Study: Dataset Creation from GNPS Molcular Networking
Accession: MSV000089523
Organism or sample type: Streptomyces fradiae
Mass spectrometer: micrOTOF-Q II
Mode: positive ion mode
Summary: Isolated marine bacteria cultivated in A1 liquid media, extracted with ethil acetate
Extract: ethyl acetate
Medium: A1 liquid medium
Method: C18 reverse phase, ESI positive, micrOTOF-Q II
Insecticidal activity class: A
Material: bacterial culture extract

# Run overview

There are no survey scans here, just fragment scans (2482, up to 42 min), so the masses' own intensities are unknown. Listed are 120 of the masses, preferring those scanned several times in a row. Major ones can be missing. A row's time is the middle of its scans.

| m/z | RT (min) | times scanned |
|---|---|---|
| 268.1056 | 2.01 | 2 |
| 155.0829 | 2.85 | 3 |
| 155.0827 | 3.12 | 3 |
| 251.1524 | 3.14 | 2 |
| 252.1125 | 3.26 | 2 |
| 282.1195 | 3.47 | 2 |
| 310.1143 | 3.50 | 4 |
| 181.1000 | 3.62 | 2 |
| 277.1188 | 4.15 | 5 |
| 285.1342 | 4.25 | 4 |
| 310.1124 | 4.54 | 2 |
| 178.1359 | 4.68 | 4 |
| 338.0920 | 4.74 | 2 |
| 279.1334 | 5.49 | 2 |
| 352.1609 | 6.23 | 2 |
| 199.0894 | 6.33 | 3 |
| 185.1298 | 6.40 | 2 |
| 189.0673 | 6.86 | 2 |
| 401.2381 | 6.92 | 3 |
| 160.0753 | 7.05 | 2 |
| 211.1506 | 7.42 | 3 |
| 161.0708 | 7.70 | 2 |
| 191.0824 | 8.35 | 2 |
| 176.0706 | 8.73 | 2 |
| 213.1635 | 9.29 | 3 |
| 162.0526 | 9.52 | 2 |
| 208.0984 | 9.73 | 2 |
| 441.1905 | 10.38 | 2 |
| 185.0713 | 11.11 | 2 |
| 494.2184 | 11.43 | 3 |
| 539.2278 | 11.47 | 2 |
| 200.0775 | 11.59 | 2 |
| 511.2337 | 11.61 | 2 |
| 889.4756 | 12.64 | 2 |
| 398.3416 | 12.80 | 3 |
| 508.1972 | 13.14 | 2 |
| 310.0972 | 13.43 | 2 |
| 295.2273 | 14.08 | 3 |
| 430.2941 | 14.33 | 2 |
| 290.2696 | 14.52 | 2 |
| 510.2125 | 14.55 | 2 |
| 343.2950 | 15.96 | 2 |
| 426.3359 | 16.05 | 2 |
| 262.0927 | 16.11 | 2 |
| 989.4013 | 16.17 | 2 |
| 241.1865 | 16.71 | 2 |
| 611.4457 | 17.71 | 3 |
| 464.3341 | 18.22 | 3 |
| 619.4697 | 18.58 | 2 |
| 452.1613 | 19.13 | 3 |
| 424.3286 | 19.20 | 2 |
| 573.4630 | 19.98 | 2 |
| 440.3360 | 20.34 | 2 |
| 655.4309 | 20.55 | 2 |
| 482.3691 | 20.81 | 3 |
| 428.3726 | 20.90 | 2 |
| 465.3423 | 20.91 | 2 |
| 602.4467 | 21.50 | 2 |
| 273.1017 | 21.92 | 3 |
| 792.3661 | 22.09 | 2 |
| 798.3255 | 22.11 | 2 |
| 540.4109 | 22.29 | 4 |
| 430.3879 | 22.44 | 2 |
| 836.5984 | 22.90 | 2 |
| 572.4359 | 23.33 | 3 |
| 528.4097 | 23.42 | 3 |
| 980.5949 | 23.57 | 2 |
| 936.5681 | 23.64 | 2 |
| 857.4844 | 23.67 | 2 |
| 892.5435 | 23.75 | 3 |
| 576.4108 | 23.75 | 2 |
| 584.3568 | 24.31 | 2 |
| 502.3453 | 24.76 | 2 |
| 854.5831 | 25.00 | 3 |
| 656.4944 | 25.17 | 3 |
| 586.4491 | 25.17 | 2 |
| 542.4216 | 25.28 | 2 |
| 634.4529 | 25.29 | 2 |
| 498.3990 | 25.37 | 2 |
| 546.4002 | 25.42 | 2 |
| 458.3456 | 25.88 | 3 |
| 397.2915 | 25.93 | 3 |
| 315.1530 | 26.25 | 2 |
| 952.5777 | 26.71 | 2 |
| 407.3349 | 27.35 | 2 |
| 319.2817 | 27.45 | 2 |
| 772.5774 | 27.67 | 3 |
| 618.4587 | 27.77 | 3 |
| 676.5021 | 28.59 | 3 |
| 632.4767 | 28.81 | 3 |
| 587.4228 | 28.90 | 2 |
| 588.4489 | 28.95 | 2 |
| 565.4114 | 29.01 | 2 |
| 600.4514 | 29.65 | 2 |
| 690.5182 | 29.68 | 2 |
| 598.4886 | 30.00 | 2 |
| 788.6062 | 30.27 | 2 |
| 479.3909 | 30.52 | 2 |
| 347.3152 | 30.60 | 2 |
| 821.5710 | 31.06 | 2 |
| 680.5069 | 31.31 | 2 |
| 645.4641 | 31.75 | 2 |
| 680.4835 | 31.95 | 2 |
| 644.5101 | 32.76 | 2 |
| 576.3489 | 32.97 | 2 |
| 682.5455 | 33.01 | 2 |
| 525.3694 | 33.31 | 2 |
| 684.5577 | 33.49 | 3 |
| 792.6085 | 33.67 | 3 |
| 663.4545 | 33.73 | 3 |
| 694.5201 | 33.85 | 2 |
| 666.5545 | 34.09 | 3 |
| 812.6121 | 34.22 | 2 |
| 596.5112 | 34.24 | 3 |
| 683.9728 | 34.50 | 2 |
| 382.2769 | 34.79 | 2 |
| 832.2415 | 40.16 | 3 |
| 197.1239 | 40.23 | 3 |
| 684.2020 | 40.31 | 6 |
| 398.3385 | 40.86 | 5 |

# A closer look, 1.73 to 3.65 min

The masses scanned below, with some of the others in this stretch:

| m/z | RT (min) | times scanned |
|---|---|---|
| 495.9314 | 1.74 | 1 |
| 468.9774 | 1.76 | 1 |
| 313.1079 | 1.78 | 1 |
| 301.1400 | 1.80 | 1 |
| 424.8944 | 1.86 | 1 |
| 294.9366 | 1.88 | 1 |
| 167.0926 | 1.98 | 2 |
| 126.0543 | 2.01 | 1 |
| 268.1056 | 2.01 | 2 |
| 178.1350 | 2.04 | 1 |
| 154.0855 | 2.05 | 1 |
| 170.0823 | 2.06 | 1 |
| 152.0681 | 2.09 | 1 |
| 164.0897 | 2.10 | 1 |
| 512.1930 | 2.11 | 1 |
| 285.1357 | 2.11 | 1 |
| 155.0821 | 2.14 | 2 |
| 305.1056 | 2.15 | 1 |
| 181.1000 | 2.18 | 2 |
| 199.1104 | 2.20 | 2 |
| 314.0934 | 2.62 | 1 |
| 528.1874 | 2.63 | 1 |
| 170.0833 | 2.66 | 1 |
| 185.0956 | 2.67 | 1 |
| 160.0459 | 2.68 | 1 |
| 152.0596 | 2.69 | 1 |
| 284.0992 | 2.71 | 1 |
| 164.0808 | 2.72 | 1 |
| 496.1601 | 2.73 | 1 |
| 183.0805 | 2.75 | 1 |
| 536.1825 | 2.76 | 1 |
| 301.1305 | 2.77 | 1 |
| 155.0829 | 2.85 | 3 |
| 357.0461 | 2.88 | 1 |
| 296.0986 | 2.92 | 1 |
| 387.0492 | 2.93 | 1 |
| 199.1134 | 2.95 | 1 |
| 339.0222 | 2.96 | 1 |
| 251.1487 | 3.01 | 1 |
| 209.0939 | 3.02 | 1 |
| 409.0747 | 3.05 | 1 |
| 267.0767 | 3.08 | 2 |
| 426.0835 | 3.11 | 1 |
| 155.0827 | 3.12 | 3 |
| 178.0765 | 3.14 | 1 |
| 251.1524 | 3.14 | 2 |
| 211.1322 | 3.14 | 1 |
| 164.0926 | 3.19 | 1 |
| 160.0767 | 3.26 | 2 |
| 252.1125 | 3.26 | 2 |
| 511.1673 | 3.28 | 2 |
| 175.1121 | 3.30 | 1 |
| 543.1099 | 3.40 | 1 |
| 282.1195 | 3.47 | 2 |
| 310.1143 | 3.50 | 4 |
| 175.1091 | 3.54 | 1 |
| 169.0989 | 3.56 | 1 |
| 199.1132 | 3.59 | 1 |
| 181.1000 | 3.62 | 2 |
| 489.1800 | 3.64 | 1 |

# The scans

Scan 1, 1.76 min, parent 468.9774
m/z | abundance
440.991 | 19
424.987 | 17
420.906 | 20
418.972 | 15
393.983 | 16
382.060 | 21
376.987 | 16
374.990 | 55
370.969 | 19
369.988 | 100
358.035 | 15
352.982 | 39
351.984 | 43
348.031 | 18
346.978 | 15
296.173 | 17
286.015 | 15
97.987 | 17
Mass differences fit CO2 to 424.987. No confident formula. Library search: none.

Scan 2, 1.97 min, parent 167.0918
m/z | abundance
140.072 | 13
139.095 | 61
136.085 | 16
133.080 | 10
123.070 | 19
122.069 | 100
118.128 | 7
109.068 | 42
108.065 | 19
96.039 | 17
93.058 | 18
Mass differences fit CH3NO to 122.069. No confident formula. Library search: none.

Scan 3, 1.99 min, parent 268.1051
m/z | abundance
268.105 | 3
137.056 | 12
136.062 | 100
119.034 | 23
Ion C10H14N5O4+, likely [M+H]+ of C10H13N5O4; structure open. Confidence 1.00. Likely class: Purine nucleosides.
Peak assignments:
  268.105 = precursor
  137.056 = C3H9N2O4+ (loss of C7H5N3)
  136.062 = C5H6N5+ (loss of C5H8O4)

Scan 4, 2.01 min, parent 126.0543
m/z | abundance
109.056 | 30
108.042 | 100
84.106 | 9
Ion C6H8NO2+, likely [M+H]+ of C6H7NO2; structure open. Confidence 0.87.
Peak assignments:
  108.042 = C6H6NO+ (loss of H2O)

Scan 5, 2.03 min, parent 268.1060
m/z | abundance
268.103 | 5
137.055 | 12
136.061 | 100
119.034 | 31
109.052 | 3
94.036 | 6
Ion C10H14N5O4+, likely [M+H]+ of C10H13N5O4; structure open. Confidence 1.00. Likely class: Purine nucleosides.
Peak assignments:
  268.103 = precursor
  137.055 = C3H9N2O4+ (loss of C7H5N3)
  136.061 = C5H6N5+ (loss of C5H8O4)

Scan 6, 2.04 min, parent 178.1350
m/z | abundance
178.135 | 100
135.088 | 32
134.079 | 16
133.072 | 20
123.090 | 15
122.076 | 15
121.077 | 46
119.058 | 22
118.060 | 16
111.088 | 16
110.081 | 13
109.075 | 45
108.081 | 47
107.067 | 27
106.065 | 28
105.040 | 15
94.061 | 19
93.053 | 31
Low-mass fragments fit 108.081 C7H10N+. No confident formula. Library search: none.

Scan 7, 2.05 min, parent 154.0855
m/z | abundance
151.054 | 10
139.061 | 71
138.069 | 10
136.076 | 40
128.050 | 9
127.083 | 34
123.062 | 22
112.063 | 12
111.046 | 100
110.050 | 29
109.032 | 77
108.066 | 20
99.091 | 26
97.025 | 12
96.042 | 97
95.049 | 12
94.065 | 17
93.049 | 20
Tentative composition C8H12NO2+. Some main peaks are unassigned, so the spectrum may be mixed.

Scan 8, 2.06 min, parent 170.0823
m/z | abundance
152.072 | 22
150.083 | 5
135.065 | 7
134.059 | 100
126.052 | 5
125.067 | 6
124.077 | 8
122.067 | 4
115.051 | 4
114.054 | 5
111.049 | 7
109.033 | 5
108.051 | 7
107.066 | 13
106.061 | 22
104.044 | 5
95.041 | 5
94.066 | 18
Ion C8H12NO3+, likely [M+H]+ of C8H11NO3; structure open. Confidence 0.99.
Peak assignments:
  134.059 = C8H8NO+ (loss of 2 H2O)
  124.077 = C7H10NO+ (loss of CH2O2)
  114.054 = C5H8NO2+ (loss of C3H4O)
  94.066 = C6H8N+ (loss of C2H4O3)
Possible structures for C8H11NO3 [M+H]+ (probability):
  pyridoxine, Cc1ncc(CO)c(CO)c1O (0.35)
  MR93B, CC(O)C(=Cc1cocn1)CO (0.04)
  not listed (0.61)

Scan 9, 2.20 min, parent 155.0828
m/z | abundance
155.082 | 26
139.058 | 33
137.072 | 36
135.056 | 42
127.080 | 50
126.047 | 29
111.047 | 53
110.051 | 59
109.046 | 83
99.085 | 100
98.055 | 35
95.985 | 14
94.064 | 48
Tentative composition C7H11N2O2+. A better scan would help confirm this. Some main peaks are unassigned, so the spectrum may be mixed.

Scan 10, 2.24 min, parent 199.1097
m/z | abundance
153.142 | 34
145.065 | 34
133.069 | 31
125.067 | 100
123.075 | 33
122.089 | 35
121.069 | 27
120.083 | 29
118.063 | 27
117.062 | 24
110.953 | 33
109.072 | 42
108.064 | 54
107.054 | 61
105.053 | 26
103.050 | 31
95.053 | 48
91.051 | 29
Low-mass fragments fit 108.064 C3H10NO3+. No confident formula. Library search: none.

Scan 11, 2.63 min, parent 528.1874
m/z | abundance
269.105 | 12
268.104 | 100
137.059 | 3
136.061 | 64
Formula candidates: C27H30NO10+ 0.25. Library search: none.

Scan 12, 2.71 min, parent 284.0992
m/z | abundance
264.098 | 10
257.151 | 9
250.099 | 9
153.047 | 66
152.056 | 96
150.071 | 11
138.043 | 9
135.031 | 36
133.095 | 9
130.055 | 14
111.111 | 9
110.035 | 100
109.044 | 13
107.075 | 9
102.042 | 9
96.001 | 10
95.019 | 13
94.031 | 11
Ion C10H14N5O5+, likely [M+H]+ of C10H13N5O5; structure open. Confidence 0.94. Likely class: Purine nucleosides.
Peak assignments:
  152.056 = C5H6N5O+ (loss of C5H8O4)
  110.035 = C4H4N3O+ (loss of C6H10N2O4)
Possible structures for C10H13N5O5 [M+H]+ (probability):
  Guanosine, Nc1nc2c(ncn2C2OC(CO)C(O)C2O)c(=O)[nH]1 (0.26)
  Nc1nc2c(ncn2C2(O)C(O)COC2CO)c(=O)[nH]1 (0.04)
  not listed (0.70)

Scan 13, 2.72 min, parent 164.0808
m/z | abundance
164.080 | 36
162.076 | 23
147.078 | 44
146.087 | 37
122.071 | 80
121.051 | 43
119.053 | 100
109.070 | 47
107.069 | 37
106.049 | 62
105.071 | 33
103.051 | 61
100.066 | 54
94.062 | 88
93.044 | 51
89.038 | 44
Mass differences fit C2H2O to 122.071. No confident formula. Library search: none.

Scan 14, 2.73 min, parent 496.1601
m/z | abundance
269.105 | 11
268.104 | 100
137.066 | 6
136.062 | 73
No confident formula. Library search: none.

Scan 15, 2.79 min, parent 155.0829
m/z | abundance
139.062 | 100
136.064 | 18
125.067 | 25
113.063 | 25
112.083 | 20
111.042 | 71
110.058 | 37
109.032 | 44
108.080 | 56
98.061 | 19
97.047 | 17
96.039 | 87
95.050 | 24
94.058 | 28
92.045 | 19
Tentative composition C7H11N2O2+. A better scan would help confirm this.

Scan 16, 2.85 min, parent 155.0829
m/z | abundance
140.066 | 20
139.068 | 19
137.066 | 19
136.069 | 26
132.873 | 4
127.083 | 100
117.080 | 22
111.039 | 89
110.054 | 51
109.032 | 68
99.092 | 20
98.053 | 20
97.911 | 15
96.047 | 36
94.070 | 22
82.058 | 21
Tentative composition C7H11N2O2+. A better scan would help confirm this. Some main peaks are unassigned, so the spectrum may be mixed.

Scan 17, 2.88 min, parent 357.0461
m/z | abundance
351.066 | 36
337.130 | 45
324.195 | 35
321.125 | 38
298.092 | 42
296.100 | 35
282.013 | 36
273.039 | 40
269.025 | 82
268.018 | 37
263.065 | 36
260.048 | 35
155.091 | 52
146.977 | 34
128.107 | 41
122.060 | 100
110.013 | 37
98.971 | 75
Mass differences fit C2H5NO2 to 282.013. Formula candidates: C11H15N2NaO8P+ 0.13. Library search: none.

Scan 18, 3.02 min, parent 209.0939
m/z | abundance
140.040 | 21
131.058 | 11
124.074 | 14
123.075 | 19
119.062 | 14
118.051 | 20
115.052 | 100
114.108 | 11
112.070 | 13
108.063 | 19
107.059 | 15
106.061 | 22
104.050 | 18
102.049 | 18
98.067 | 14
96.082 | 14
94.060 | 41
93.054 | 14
Low-mass fragments fit 96.082 C6H10N+, 93.054 C3H9O3+. No confident formula. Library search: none.

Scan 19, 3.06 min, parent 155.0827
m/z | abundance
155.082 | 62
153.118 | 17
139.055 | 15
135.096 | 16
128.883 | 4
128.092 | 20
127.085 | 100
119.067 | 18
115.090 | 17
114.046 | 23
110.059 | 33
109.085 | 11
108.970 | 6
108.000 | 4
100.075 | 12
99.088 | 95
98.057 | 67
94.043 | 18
Tentative composition C7H11N2O2+. A better scan would help confirm this. Some main peaks are unassigned, so the spectrum may be mixed.

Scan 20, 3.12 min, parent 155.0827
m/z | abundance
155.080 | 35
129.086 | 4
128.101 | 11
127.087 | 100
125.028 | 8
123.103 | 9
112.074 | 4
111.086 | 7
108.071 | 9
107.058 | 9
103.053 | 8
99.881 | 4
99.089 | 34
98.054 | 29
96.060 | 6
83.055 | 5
Tentatively Cyclo-prolylglycine, O=C1NCC(=O)N2CCCC12 or a related isomer (C7H10N2O2, [M+H]+). A better scan would help confirm this. Confidence 0.62.
Peak assignments:
  155.080 = precursor
  127.087 = C6H11N2O+ (loss of CO)
  112.074 = C6H10NO+ (loss of HNCO)

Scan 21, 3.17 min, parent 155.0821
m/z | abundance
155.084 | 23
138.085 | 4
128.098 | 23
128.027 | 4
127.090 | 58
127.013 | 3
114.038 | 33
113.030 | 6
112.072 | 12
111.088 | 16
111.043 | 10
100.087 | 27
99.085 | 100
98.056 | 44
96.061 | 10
Tentative composition C7H11N2O2+. A better scan would help confirm this. Some main peaks are unassigned, so the spectrum may be mixed.

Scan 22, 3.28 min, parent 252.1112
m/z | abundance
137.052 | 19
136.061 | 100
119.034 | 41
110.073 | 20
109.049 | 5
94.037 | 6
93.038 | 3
No confident formula. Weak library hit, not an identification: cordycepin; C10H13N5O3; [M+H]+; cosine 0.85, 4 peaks.

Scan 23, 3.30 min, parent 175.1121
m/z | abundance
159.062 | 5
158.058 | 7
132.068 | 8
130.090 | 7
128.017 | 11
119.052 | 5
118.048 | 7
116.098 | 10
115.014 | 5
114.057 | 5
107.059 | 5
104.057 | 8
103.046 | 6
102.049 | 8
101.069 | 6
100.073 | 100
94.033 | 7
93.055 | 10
No confident formula. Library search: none.

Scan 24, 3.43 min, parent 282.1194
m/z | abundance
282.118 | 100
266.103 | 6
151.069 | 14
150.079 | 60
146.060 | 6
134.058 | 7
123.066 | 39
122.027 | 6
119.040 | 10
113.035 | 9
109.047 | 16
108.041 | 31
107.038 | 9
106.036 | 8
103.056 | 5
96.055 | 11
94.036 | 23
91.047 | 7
The ion is C11H16N5O4+. Confidence 1.00. Likely class: Purine nucleosides.
Peak assignments:
  282.118 = precursor
  146.060 = C9H8NO+ (loss of C2H8N4O3)
  113.035 = C4H5N2O2+ (loss of C7H11N3O2)
  96.055 = C4H6N3+ (loss of C7H10N2O4)

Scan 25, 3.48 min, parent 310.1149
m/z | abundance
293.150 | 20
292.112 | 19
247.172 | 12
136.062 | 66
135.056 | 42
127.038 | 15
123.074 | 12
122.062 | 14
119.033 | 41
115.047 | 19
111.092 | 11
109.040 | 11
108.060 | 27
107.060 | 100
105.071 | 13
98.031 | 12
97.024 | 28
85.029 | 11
Low-mass fragments fit 111.092 C6H11N2+, 85.029 C4H5O2+. No confident formula. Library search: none.

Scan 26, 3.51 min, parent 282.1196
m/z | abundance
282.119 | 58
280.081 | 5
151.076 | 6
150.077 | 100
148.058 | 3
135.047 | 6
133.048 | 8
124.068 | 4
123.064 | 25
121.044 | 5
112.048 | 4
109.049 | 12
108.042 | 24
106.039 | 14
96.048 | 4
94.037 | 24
The ion is C11H16N5O4+. Confidence 0.97. Likely class: Purine nucleosides.
Peak assignments:
  282.119 = precursor
  150.077 = C6H8N5+ (loss of C5H8O4)
  123.064 = C4H11O4+ (loss of C7H5N5)
  106.039 = C5H4N3+ (loss of C6H12N2O4)

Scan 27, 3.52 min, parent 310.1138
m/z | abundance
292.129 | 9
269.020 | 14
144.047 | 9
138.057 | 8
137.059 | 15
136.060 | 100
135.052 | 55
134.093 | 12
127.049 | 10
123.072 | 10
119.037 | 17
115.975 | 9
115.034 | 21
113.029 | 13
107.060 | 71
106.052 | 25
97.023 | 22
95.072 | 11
Ion C12H16N5O5+, likely [M+H]+ of C12H15N5O5; structure open. A better scan would help confirm this. Confidence 0.86.
Peak assignments:
  134.093 = C4H12N3O2+ (loss of C8H4N2O3)
  127.049 = C5H7N2O2+ (loss of C7H9N3O3)
  107.060 = C6H7N2+
Possible structures for C12H15N5O5 [M+H]+ (probability):
  CC(=O)OCC1OC(n2cnc3c(N)ncnc32)C(O)C1O (0.12)
  CC(=O)OC1C(O)C(CO)OC1n1cnc2c(N)ncnc21 (0.11)
  CCOC(=O)C1OC(n2cnc3c(N)ncnc32)C(O)C1O (0.05)
  Nc1ncnc2c1ncn2C1OC(CO)C(O)C1OCC=O (0.04)
  CC(=O)OC1C(CO)OC(n2cnc3c(N)ncnc32)C1O (0.03)
  not listed (0.65)

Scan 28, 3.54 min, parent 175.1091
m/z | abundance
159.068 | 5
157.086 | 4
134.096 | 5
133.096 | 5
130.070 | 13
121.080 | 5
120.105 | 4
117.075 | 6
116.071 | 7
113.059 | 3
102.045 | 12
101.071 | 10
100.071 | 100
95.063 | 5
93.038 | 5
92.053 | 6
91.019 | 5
Low-mass fragments fit 116.071 C5H10NO2+, 101.071 C4H9N2O+. No confident formula. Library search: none.

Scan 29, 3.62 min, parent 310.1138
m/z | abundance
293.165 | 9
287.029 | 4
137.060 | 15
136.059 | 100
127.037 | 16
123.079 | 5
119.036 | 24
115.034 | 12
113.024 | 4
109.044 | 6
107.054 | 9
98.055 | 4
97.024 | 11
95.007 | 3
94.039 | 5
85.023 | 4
Ion C12H16N5O5+, likely [M+H]+ of C12H15N5O5; structure open. Confidence 0.95. Likely class: Purine nucleosides.
Peak assignments:
  136.059 = C4H10NO4+ (loss of C8H6N4O)
  123.079 = C8H11O+ (loss of C4H5N5O4)
  113.024 = C5H5O3+ (loss of C7H11N5O2)
  94.039 = C4H4N3+
Possible structures for C12H15N5O5 [M+H]+ (probability):
  CC(=O)OCC1OC(n2cnc3c(N)ncnc32)C(O)C1O (0.15)
  CC(=O)OC1C(O)C(CO)OC1n1cnc2c(N)ncnc21 (0.14)
  CCOC(=O)C1OC(n2cnc3c(N)ncnc32)C(O)C1O (0.06)
  Nc1ncnc2c1ncn2C1OC(CO)C(O)C1OCC=O (0.05)
  CC(=O)OC1C(CO)OC(n2cnc3c(N)ncnc32)C1O (0.03)
  not listed (0.57)

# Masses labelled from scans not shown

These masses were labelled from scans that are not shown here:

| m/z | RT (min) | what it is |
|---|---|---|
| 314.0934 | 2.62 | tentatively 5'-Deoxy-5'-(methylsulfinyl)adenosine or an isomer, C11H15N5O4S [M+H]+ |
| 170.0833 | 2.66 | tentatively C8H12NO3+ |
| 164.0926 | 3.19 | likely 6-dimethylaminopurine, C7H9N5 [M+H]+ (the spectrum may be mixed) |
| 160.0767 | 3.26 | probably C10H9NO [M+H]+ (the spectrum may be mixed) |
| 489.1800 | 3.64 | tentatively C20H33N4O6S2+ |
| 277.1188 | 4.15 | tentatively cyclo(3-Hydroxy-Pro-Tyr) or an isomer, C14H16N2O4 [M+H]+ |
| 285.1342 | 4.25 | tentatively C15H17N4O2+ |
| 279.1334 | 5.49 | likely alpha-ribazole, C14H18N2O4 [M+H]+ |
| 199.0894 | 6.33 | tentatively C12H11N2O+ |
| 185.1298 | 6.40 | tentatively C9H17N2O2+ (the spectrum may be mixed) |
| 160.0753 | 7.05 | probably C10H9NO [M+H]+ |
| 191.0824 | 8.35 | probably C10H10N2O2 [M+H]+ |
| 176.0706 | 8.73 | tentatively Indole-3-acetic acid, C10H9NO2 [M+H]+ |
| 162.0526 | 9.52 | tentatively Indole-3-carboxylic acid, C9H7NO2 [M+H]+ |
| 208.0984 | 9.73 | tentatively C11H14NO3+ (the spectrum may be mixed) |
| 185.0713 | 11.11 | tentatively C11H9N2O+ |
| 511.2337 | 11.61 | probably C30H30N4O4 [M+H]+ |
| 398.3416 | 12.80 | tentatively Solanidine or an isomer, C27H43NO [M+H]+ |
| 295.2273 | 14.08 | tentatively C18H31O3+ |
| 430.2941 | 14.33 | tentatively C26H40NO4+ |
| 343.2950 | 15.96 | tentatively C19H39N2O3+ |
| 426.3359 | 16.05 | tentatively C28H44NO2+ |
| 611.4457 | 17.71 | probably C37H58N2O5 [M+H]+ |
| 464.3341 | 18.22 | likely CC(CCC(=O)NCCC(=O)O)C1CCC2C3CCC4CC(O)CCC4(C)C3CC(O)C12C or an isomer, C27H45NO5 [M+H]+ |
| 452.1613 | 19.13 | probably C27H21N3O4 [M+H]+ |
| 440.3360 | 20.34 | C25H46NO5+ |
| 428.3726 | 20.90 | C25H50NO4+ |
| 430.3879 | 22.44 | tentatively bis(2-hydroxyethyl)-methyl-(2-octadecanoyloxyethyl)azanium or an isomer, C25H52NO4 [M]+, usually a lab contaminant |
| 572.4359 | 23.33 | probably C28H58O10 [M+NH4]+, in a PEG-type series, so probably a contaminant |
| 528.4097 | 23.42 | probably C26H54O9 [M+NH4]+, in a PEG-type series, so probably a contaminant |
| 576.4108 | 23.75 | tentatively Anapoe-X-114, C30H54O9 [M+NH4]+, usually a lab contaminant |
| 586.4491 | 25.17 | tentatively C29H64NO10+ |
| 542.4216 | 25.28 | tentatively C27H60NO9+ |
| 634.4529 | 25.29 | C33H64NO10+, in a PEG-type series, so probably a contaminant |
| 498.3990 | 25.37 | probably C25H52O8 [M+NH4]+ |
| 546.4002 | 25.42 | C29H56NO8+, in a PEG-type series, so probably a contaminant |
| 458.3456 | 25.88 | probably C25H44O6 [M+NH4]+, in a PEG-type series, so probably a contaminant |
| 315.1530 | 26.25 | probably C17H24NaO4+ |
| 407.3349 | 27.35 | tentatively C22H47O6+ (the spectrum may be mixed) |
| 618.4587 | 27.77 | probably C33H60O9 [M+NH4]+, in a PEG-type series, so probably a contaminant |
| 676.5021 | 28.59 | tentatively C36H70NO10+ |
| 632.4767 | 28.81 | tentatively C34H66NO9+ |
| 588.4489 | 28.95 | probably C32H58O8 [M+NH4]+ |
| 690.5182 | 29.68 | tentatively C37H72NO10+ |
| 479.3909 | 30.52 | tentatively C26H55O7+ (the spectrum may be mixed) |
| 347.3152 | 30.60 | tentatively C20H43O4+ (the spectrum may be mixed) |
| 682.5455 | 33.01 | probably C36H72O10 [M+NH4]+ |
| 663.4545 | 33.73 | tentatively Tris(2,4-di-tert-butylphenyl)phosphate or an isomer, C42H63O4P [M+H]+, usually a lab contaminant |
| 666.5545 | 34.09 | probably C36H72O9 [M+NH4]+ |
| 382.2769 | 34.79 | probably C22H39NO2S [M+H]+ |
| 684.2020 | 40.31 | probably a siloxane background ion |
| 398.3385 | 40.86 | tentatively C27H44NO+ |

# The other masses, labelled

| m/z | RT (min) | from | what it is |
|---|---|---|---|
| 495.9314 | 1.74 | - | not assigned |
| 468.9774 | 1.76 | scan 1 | not assigned |
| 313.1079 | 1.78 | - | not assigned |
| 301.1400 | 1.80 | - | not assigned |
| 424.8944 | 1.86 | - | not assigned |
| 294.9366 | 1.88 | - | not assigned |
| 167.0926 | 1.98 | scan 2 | not assigned |
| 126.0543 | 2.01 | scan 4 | probably C6H7NO2 [M+H]+ |
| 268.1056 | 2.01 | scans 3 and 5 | probably C10H13N5O4 [M+H]+ |
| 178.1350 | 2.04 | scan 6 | not assigned |
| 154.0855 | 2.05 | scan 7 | tentatively C8H12NO2+ (the spectrum may be mixed) |
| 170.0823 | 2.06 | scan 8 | probably C8H11NO3 [M+H]+ |
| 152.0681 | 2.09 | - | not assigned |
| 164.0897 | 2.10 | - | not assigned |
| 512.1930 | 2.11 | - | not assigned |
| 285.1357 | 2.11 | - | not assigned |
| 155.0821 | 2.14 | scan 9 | tentatively C7H11N2O2+ (the spectrum may be mixed) |
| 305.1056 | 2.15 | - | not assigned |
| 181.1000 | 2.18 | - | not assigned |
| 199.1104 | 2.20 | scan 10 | not assigned |
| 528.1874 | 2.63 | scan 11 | not assigned |
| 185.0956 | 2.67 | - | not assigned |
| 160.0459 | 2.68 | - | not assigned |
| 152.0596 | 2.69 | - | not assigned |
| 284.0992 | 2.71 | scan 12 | probably C10H13N5O5 [M+H]+ |
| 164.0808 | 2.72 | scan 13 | not assigned |
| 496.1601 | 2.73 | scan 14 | not assigned |
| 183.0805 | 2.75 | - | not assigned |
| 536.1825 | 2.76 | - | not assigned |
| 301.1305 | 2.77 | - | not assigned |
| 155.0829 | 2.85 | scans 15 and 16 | tentatively C7H11N2O2+ |
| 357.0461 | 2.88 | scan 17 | not assigned |
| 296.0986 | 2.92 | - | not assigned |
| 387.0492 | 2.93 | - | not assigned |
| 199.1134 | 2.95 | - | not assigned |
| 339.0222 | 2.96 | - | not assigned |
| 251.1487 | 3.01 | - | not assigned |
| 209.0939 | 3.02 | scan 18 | not assigned |
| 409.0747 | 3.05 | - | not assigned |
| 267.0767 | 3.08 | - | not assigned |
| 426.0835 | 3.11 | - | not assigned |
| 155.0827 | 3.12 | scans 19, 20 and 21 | tentatively Cyclo-prolylglycine or an isomer, C7H10N2O2 [M+H]+ |
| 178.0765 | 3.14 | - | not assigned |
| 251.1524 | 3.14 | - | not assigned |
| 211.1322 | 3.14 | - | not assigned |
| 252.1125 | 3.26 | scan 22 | not assigned |
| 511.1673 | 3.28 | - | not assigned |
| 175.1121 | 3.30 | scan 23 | not assigned |
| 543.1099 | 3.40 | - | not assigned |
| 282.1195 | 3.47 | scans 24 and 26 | C11H16N5O4+ |
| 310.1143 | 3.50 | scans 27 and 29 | probably C12H15N5O5 [M+H]+ |
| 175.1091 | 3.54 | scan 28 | not assigned |
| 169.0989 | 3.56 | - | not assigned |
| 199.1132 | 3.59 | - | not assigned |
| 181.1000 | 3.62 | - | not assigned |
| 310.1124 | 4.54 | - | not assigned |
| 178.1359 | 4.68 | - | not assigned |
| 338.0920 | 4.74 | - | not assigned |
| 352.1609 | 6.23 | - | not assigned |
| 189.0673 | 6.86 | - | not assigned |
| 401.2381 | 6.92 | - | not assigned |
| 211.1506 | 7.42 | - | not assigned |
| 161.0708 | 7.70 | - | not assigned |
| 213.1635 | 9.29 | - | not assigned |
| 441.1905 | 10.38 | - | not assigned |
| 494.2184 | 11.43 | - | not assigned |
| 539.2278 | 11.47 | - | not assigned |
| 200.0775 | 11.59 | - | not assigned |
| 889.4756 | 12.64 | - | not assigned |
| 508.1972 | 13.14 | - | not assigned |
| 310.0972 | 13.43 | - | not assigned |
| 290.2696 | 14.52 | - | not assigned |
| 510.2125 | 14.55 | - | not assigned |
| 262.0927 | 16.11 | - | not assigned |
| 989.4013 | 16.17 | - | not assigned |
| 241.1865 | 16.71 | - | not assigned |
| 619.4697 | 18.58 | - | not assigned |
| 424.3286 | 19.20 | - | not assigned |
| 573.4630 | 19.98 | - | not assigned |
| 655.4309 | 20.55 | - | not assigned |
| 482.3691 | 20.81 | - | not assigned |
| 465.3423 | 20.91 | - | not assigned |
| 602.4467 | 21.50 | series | likely an ethoxylated polymer, in a series with steps of C2H4O |
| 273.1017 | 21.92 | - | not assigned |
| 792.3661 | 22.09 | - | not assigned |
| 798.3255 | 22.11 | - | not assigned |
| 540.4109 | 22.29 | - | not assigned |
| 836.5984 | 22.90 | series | likely an ethoxylated polymer, in a series with steps of C2H4O |
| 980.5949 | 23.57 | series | likely an ethoxylated polymer, in a series with steps of C2H4O |
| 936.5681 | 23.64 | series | likely an ethoxylated polymer, in a series with steps of C2H4O |
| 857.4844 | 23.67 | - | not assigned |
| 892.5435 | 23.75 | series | likely an ethoxylated polymer, in a series with steps of C2H4O |
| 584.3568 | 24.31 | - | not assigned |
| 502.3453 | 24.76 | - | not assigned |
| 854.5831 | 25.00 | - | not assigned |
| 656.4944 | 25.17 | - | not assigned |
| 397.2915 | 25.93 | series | likely an ethoxylated polymer, in a series with steps of C2H4O |
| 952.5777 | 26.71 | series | likely an ethoxylated polymer, in a series with steps of C2H4O |
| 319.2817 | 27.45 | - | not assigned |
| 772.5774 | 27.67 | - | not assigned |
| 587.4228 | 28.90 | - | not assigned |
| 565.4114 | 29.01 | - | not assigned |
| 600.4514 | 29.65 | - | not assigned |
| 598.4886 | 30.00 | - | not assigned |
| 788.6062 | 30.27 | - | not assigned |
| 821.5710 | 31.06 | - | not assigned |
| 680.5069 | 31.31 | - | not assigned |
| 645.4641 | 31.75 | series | likely an ethoxylated polymer, in a series with steps of C2H4O |
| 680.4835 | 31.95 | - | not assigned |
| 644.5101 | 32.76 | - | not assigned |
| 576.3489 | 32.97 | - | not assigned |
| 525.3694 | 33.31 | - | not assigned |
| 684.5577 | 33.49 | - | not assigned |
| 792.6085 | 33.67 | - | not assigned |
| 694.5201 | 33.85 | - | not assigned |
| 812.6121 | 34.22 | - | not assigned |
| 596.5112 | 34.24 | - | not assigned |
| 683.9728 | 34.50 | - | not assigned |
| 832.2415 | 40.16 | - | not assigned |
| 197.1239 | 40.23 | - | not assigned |